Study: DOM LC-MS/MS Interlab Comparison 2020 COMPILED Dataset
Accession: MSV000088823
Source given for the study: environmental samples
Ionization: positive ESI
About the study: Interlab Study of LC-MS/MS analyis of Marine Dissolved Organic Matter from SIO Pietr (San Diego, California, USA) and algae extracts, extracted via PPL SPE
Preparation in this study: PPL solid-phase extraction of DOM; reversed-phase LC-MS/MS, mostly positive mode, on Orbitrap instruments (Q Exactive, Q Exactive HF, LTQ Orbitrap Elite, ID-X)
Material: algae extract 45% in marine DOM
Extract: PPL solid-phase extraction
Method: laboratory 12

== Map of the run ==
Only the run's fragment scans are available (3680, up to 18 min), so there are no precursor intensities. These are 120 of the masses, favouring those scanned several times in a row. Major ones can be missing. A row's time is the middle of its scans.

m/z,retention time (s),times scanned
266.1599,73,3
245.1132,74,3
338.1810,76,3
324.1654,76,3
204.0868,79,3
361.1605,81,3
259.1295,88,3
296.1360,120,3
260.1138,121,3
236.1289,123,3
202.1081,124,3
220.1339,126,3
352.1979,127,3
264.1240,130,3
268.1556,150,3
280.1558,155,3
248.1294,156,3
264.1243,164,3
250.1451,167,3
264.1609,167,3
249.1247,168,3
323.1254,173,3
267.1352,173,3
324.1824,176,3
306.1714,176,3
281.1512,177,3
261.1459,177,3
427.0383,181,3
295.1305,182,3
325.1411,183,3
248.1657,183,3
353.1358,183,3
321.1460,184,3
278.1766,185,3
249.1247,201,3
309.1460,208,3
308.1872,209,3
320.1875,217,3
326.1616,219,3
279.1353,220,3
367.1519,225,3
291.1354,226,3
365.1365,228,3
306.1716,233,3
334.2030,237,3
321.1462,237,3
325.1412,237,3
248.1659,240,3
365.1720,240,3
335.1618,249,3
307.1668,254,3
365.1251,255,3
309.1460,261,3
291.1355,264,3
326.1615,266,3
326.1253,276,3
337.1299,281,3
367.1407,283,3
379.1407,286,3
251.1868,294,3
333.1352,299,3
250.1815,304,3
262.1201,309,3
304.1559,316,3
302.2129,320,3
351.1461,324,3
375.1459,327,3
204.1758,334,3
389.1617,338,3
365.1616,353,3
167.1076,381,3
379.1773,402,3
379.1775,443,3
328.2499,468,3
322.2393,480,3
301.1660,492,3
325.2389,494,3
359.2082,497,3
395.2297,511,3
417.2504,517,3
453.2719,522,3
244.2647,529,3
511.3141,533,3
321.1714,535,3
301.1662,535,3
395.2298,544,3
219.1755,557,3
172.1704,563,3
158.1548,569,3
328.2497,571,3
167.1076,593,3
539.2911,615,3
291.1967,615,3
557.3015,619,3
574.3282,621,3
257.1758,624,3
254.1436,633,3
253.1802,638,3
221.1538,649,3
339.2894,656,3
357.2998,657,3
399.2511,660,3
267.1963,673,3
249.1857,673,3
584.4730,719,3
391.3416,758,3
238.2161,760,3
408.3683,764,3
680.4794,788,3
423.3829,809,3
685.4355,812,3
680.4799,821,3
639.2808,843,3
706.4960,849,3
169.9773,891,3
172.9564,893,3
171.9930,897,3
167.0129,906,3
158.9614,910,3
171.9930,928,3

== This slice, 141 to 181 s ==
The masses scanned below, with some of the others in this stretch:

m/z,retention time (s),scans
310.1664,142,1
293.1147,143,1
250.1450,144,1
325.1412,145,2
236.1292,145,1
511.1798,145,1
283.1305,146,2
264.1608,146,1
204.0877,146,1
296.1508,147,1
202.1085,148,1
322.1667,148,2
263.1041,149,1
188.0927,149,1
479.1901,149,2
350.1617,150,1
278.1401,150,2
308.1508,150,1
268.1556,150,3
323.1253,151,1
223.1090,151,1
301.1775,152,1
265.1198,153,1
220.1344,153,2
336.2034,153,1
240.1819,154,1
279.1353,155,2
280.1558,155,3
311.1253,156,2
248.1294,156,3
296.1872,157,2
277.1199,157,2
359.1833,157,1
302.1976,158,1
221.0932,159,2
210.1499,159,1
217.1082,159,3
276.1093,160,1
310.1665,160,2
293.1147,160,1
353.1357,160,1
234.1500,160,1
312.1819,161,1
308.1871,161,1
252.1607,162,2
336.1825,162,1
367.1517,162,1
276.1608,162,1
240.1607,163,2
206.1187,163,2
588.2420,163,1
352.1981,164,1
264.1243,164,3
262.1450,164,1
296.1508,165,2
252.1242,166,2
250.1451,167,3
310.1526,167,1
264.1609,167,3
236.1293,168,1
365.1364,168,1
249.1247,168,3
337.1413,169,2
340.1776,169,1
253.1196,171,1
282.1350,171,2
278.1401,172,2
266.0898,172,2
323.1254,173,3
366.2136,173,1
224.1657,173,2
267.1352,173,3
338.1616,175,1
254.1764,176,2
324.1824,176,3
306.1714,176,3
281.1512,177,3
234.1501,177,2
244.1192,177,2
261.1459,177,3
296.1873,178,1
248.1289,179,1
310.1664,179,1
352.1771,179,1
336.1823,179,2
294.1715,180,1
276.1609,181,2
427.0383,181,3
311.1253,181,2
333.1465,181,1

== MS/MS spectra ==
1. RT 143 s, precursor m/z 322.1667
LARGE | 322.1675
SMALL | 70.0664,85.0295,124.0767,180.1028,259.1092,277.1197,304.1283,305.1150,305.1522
Tentative composition C17H24NO5+. The call may need more than this one scan. Confidence 0.65.
Annotated peaks:
- 70.0664: C4H8N+
- 85.0295: C4H5O2+
- 124.0767: C7H10NO+
- 180.1028: C10H14NO2+
- 322.1675: precursor

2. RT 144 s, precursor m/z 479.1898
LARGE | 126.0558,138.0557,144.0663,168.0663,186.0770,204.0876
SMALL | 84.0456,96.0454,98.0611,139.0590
Likely (NAG)(NAM)-None, CC(=O)NC1C(OC2C(CO)OC(O)C(NC(C)=O)C2OC(C)C(=O)O)OC(CO)C(O)C1O or a close isomer (C19H32N2O13, [M+H-H2O]+). Confidence 0.82. Class: Organooxygen compounds.
Candidates, with the chance of each:
- (NAG)(NAM)-None, CC(=O)NC1C(OC2C(CO)OC(O)C(NC(C)=O)C2OC(C)C(=O)O)OC(CO)C(O)C1O as [M+H-H2O]+, p=0.48
- (NAG)(anNAM)-None, CC(=O)NC1C(OC2C3COC(O3)C(NC(C)=O)C2OC(C)C(=O)O)OC(CO)C(O)C1O as [M+H]+, p=0.07
- beta-MurNAc-(1->4)-GlcpNAc, CC(=O)NC1C(O)OC(CO)C(OC2OC(CO)C(O)C(OC(C)C(=O)O)C2NC(C)=O)C1O as [M+H-H2O]+, p=0.07
- CC(=O)NC1C(OC(=O)C(C)OC2C(O)C(CO)OC(O)C2NC(C)=O)OC(CO)C(O)C1O as [M+H-H2O]+, p=0.03
- not listed, p=0.35
Annotated peaks:
- 84.0456: C4H6NO+
- 98.0611: C5H8NO+
- 126.0558: C6H8NO2+
- 138.0557: C7H8NO2+
- 144.0663: C6H10NO3+
- 168.0663: C8H10NO3+
- 186.0770: C8H12NO4+
- 204.0876: C8H14NO5+

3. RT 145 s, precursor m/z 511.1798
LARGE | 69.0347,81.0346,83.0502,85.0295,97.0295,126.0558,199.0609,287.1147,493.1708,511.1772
Neutral losses: H2O to 493.1708. Candidate ion formulas, none certain: C19H31N2O14+ 0.60. Assuming C19H31N2O14+: peaks explained: 493.1708 C19H29N2O13+, 287.1147 C13H19O7+, 199.0609 C9H11O5+, 126.0558 C6H8NO2+, 97.0295 C5H5O2+, 85.0295 C4H5O2+, 83.0502 C5H7O+, 81.0346 C5H5O+, 69.0347 C4H5O+. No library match.

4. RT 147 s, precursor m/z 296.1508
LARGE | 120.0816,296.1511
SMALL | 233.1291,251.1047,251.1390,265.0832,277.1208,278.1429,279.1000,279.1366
Tentative composition C15H22NO5+. Another ion of the same compound would help confirm this.

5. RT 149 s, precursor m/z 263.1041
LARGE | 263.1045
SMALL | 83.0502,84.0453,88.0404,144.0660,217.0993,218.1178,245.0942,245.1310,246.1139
Tentative composition C13H15N2O4+. Confidence 0.84.
Annotated peaks:
- 83.0502: C5H7O+
- 84.0453: C4H6NO+
- 88.0404: C3H6NO2+
- 144.0660: C6H10NO3+
- 217.0993: C12H13N2O2+ (loss of CH2O2)
- 245.0942: C13H13N2O3+ (loss of H2O)
- 263.1045: precursor

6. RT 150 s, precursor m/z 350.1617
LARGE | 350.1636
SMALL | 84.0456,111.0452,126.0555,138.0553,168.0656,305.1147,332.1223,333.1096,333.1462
Tentative composition C18H24NO6+. The call may need more than this one scan. Confidence 0.52.
Annotated peaks:
- 84.0456: C4H6NO+
- 111.0452: C6H7O2+
- 126.0555: C6H8NO2+
- 138.0553: C7H8NO2+
- 168.0656: C8H10NO3+
- 350.1636: precursor

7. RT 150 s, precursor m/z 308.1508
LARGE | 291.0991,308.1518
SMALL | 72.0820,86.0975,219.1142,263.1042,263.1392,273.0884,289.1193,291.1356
Tentative composition C16H22NO5+. Another ion of the same compound would help confirm this.

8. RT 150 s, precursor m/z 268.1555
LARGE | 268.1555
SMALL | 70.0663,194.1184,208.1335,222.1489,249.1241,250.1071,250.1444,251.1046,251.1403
Tentative composition C14H22NO4+. Confidence 0.75.
Annotated peaks:
- 70.0663: C4H8N+
- 194.1184: C11H16NO2+ (loss of C3H6O2)
- 208.1335: C12H18NO2+ (loss of C2H4O2)
- 222.1489: C13H20NO2+ (loss of CH2O2)
- 250.1444: C14H20NO3+ (loss of H2O)
- 268.1555: precursor

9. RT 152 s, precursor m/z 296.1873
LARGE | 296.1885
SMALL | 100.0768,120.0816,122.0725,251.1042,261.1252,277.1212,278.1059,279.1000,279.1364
Tentative composition C16H26NO4+. Another ion of the same compound would help confirm this.

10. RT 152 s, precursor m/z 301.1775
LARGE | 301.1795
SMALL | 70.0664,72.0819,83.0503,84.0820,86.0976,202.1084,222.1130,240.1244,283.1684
Tentative composition C14H25N2O5+. The call may need more than this one scan. Confidence 0.66.
Annotated peaks:
- 70.0664: C4H8N+
- 72.0819: C4H10N+
- 83.0503: C5H7O+
- 84.0820: C5H10N+
- 86.0976: C5H12N+
- 202.1084: C9H16NO4+ (loss of C5H9NO)
- 222.1130: C12H16NO3+
- 240.1244: C12H18NO4+ (loss of C2H7NO)
- 283.1684: C14H23N2O4+ (loss of H2O)
- 301.1795: precursor

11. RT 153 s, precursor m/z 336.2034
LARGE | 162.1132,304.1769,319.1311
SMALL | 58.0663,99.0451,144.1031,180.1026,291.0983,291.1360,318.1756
Ion C15H30NO7+, likely [M+H]+ of C15H29NO7; structure open. Confidence 0.73.
Annotated peaks:
- 58.0663: C3H8N+
- 99.0451: C5H7O2+
- 144.1031: C7H14NO2+
- 162.1132: C7H16NO3+
- 180.1026: C10H14NO2+
- 304.1769: C14H26NO6+ (loss of CH4O)

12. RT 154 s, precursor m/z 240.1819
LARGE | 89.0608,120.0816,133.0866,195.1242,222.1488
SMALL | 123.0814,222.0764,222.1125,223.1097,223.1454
Tentative composition C10H26NO5+. Confidence 0.69.
Annotated peaks:
- 89.0608: C4H9O2+
- 195.1242: C8H19O5+ (loss of C2H7N)

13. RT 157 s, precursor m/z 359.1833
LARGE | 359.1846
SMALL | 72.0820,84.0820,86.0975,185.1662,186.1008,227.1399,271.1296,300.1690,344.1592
Ion C16H27N2O7+, likely [M+H]+ of C16H26N2O7; structure open. Confidence 0.84.
Annotated peaks:
- 72.0820: C4H10N+
- 84.0820: C5H10N+
- 86.0975: C5H12N+
- 185.1662: C10H21N2O+
- 227.1399: C11H19N2O3+
- 271.1296: C12H19N2O5+ (loss of C4H8O2)
- 300.1690: C14H24N2O5+•
- 344.1592: C15H24N2O7+•
- 359.1846: precursor

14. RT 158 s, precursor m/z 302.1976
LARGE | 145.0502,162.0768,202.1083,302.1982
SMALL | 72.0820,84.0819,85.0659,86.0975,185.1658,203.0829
Tentatively CC1(C)CC(O)CC(C)(C)N1CCOC(=O)CCC(=O)O or a related isomer (C15H27NO5, [M+H]+). Confidence 0.52.
Candidates for C15H27NO5 [M+H]+, with the chance of each:
- CC1(C)CC(O)CC(C)(C)N1CCOC(=O)CCC(=O)O, p=0.40
- not listed, p=0.60
Annotated peaks:
- 72.0820: C4H10N+
- 84.0819: C5H10N+
- 85.0659: C5H9O+
- 86.0975: C5H12N+
- 145.0502: C6H9O4+
- 162.0768: C6H12NO4+
- 202.1083: C9H16NO4+
- 302.1982: precursor

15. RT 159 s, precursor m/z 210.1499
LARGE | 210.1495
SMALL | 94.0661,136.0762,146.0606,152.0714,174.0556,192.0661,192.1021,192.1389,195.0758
Ion C12H20NO2+, likely [M+H]+ of C12H19NO2; structure open.

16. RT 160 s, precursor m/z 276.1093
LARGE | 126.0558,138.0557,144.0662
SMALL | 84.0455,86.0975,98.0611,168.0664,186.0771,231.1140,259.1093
Likely N-Acetylmuramic Acid, CC(=O)NC1C(O)OC(CO)C(O)C1OC(C)C(=O)O (C11H19NO8, [M+H-H2O]+). Confidence 0.73. Class: Organooxygen compounds.
Candidates, with the chance of each:
- N-Acetylmuramic Acid, CC(=O)NC1C(O)OC(CO)C(O)C1OC(C)C(=O)O as [M+H-H2O]+, p=0.73
- CC(O)=NC1C2OCC(O2)C(O)C1OC(C)C(=O)O as [M+H]+, p=0.13
- not listed, p=0.14
Annotated peaks:
- 84.0455: C4H6NO+
- 86.0975: C5H12N+
- 98.0611: C5H8NO+
- 126.0558: C6H8NO2+
- 138.0557: C7H8NO2+
- 144.0662: C6H10NO3+
- 168.0664: C8H10NO3+
- 186.0771: C8H12NO4+ (loss of C3H6O3)

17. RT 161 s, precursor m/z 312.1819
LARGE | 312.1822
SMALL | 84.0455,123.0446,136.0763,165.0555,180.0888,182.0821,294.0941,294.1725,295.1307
Tentative composition C16H26NO5+. Confidence 0.72.
Annotated peaks:
- 84.0455: C4H6NO+
- 123.0446: C7H7O2+
- 136.0763: C8H10NO+
- 165.0555: C9H9O3+
- 182.0821: C9H12NO3+
- 294.1725: C16H24NO4+ (loss of H2O)
- 312.1822: precursor

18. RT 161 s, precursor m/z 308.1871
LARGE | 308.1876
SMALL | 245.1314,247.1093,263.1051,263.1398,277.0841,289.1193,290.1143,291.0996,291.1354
Tentative composition C17H26NO4+. A better scan would help confirm this.

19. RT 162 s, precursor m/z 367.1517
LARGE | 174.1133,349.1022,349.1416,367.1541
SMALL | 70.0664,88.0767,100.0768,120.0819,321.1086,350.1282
Ion C17H23N2O7+, likely [M+H]+ of C17H22N2O7; structure open. Confidence 0.71.
Annotated peaks:
- 70.0664: C4H8N+
- 88.0767: C4H10NO+
- 100.0768: C5H10NO+
- 120.0819: C8H10N+
- 174.1133: C8H16NO3+
- 321.1086: C15H17N2O6+ (loss of C2H6O)
- 349.1416: C17H21N2O6+ (loss of H2O)
- 367.1541: precursor

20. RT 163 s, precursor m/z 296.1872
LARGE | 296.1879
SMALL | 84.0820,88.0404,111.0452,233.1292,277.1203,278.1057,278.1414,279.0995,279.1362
Ion formula C16H26NO4+; adduct and structure open. A better scan would help confirm this.

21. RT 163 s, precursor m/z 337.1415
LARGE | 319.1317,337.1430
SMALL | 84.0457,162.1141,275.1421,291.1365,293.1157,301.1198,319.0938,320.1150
Ion C16H21N2O6+, likely [M+H]+ of C16H20N2O6; structure open. A better scan would help confirm this. Confidence 0.74.
Annotated peaks:
- 84.0457: C4H6NO+
- 162.1141: C7H16NO3+
- 275.1421: C15H19N2O3+ (loss of CH2O3)
- 291.1365: C15H19N2O4+ (loss of CH2O2)
- 293.1157: C14H17N2O5+ (loss of C2H4O)
- 301.1198: C16H17N2O4+ (loss of 2 H2O)
- 319.1317: C16H19N2O5+ (loss of H2O)
- 320.1150: C16H18NO6+ (loss of NH3)
- 337.1430: precursor

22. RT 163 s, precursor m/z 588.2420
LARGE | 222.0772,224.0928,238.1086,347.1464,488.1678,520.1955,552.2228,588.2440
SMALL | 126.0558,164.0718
Neutral losses: 2 H2O to 552.2228. Fragments with one fitting formula: 126.0558 C6H8NO2+. No formula scored well. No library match.

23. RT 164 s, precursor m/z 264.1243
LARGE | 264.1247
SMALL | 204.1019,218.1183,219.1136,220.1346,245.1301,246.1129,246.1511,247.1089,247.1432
Ion C14H18NO4+, likely [M+H]+ of C14H17NO4; structure open. Confidence 0.78.
Annotated peaks:
- 218.1183: C13H16NO2+ (loss of CH2O2)
- 220.1346: C13H18NO2+ (loss of CO2)
- 246.1129: C14H16NO3+ (loss of H2O)
- 264.1247: precursor

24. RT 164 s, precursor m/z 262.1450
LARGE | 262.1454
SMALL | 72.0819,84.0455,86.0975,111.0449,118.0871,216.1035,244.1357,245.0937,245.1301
Ion formula C15H20NO3+; adduct and structure open. Confidence 0.99.
Annotated peaks:
- 72.0819: C4H10N+
- 84.0455: C4H6NO+
- 86.0975: C5H12N+
- 111.0449: C6H7O2+
- 118.0871: C5H12NO2+
- 216.1035: C13H14NO2+ (loss of C2H6O)
- 244.1357: C15H18NO2+ (loss of H2O)
- 262.1454: precursor

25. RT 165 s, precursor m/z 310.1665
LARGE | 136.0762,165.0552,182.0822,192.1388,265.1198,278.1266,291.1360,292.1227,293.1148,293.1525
No formula scored well. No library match.

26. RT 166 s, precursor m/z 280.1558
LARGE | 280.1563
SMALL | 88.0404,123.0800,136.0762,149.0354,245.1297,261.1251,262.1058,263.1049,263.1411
Tentative composition C15H22NO4+.

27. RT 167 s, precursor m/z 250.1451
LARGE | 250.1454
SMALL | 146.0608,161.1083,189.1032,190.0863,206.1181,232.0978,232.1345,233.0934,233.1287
Ion formula C14H20NO3+; adduct and structure open.

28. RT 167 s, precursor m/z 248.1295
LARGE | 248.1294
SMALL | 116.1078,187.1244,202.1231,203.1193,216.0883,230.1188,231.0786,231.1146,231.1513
Ion C14H18NO3+, likely [M+H]+ of C14H17NO3; structure open. Confidence 0.82.
Annotated peaks:
- 116.1078: C6H14NO+
- 202.1231: C13H16NO+ (loss of CH2O2)
- 230.1188: C14H16NO2+ (loss of H2O)
- 248.1294: precursor

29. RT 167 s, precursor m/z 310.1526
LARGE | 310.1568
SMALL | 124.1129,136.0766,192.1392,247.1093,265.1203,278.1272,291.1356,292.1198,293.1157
Reads as metal adduct ion. Confidence 0.54.

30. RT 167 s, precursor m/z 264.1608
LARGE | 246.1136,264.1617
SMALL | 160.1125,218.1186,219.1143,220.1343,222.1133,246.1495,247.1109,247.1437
Tentative composition C15H22NO3+.

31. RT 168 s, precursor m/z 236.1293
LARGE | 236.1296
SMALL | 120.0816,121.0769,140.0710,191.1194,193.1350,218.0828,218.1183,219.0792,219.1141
Ion C13H18NO3+, likely [M+H]+ of C13H17NO3; structure open.

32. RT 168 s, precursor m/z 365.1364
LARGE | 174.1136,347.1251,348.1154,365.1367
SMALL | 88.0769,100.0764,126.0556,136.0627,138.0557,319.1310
Tentative composition C17H21N2O7+. Confidence 0.88.
Annotated peaks:
- 88.0769: C4H10NO+
- 100.0764: C5H10NO+
- 126.0556: C6H8NO2+
- 138.0557: C7H8NO2+
- 174.1136: C8H16NO3+
- 319.1310: C16H19N2O5+ (loss of CH2O2)
- 347.1251: C17H19N2O6+ (loss of H2O)
- 365.1367: precursor

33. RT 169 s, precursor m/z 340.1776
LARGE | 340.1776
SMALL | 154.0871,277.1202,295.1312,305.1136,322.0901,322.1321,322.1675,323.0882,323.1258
Ion formula C17H26NO6+; adduct and structure open. A better scan would help confirm this.

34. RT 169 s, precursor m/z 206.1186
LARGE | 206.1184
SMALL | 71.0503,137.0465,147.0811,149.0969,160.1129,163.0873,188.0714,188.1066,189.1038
Ion formula C12H16NO2+; adduct and structure open.

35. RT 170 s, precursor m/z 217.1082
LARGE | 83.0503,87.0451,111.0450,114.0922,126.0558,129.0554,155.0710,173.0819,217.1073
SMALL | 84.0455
Tentatively Lactone G (AA-DEG), O=C1CCCCC(=O)OCCOCCO1 (C10H16O5, [M+H]+). A better scan would help confirm this. Confidence 0.58.
Candidates for C10H16O5 [M+H]+, with the chance of each:
- Lactone G (AA-DEG), O=C1CCCCC(=O)OCCOCCO1, p=0.58
- not listed, p=0.42
Annotated peaks:
- 83.0503: C5H7O+
- 87.0451: C4H7O2+
- 111.0450: C6H7O2+
- 129.0554: C6H9O3+ (loss of C4H8O2)
- 155.0710: C8H11O3+ (loss of C2H6O2)
- 173.0819: C8H13O4+ (loss of C2H4O)
- 217.1073: precursor

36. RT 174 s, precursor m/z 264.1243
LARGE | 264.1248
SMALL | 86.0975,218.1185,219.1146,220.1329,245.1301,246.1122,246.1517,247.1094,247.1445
Ion C14H18NO4+, likely [M+H]+ of C14H17NO4; structure open.

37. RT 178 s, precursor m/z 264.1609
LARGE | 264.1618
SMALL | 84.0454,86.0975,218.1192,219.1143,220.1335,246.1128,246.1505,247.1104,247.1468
Ion C15H22NO3+, likely [M+H]+ of C15H21NO3; structure open.

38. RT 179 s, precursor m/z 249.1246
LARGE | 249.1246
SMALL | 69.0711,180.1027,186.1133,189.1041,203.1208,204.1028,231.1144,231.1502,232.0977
Tentative composition C13H17N2O3+. Confidence 0.83.
Annotated peaks:
- 69.0711: C5H9+
- 180.1027: C10H14NO2+ (loss of C3H3NO)
- 189.1041: C11H13N2O+ (loss of C2H4O2)
- 204.1028: C12H14NO2+ (loss of CH3NO)
- 231.1144: C13H15N2O2+ (loss of H2O)
- 232.0977: C13H14NO3+ (loss of NH3)
- 249.1246: precursor

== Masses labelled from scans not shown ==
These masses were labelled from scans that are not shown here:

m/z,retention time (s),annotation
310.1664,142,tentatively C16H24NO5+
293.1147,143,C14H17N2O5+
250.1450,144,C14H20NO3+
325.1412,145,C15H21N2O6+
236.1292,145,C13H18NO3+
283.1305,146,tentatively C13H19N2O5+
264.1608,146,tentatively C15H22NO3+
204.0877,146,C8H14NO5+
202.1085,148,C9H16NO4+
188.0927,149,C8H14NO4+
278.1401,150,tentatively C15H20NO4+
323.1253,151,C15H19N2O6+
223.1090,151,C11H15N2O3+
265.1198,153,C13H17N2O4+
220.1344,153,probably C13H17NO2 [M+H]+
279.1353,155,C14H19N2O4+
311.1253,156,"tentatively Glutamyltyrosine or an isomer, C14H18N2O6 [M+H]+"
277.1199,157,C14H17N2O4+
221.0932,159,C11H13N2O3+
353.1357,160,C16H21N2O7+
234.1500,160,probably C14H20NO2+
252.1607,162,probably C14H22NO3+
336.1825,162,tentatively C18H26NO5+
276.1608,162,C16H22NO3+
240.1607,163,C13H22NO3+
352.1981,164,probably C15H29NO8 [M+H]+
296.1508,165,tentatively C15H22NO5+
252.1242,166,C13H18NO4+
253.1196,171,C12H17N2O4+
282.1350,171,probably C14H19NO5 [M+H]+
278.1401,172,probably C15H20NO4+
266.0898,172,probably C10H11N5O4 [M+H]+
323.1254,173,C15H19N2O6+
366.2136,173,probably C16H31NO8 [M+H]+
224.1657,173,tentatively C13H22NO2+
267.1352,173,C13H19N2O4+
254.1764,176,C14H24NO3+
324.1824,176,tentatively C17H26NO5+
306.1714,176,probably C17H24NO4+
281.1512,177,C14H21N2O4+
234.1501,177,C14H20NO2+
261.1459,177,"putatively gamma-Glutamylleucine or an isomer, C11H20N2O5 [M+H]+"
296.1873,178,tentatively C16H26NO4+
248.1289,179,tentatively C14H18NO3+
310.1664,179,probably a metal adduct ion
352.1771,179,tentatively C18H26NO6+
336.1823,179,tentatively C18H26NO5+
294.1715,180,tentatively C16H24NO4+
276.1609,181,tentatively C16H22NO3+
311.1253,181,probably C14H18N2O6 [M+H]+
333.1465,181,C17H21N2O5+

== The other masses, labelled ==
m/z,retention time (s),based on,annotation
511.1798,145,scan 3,unknown
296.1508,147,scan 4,tentatively C15H22NO5+
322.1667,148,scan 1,tentatively C17H24NO5+
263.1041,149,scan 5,tentatively C13H15N2O4+
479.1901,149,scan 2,"likely (NAG)(NAM)-None or an isomer, C19H32N2O13 [M+H-H2O]+"
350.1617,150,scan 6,tentatively C18H24NO6+
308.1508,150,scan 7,tentatively C16H22NO5+
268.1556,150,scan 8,tentatively C14H22NO4+
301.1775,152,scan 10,tentatively C14H25N2O5+
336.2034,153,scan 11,probably C15H29NO7 [M+H]+
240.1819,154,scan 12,"tentatively C10H26NO5+, in a PEG-type series, so probably a contaminant"
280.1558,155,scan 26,tentatively C15H22NO4+
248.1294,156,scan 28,probably C14H17NO3 [M+H]+
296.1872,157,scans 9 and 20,tentatively C16H26NO4+
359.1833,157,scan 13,probably C16H26N2O7 [M+H]+
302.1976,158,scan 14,"tentatively CC1(C)CC(O)CC(C)(C)N1CCOC(=O)CCC(=O)O or an isomer, C15H27NO5 [M+H]+, usually a lab contaminant"
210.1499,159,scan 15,probably C12H19NO2 [M+H]+
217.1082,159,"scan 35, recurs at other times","tentatively Lactone G (AA-DEG), C10H16O5 [M+H]+, usually a lab contaminant (perhaps background, or a peak's tail)"
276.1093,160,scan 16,"likely N-Acetylmuramic Acid, C11H19NO8 [M+H-H2O]+"
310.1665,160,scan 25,unknown
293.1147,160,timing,probably [M+H-H2O]+ of the molecule that gives 311.1253 (tentatively Glutamyltyrosine or an isomer)
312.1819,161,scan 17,tentatively C16H26NO5+
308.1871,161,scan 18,tentatively C17H26NO4+
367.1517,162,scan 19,probably C17H22N2O7 [M+H]+
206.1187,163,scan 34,probably C12H16NO2+
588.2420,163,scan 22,unknown
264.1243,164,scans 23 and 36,probably C14H17NO4 [M+H]+
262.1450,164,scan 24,C15H20NO3+
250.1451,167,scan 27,probably C14H20NO3+
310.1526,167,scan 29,probably a metal adduct ion
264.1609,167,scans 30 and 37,probably C15H21NO3 [M+H]+
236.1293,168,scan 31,probably C13H17NO3 [M+H]+
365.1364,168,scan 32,tentatively C17H21N2O7+
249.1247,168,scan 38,tentatively C13H17N2O3+
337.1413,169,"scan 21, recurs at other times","probably C16H20N2O6 [M+H]+ (perhaps background, or a peak's tail)"
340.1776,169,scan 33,probably C17H26NO6+
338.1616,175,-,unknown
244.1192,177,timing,probably [M+H-NH3]+ of the molecule that gives 261.1459 (putatively gamma-Glutamylleucine or an isomer)
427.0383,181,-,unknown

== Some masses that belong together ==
- At 156 s, 2 masses probably come from one molecule, tentatively Glutamyltyrosine or an isomer (C14H18N2O6): 311.1253 [M+H]+ and 293.1147 [M+H-H2O]+.
- At 177 s, 2 masses probably come from one molecule, putatively gamma-Glutamylleucine or an isomer (C11H20N2O5): 261.1459 [M+H]+ and 244.1192 [M+H-NH3]+.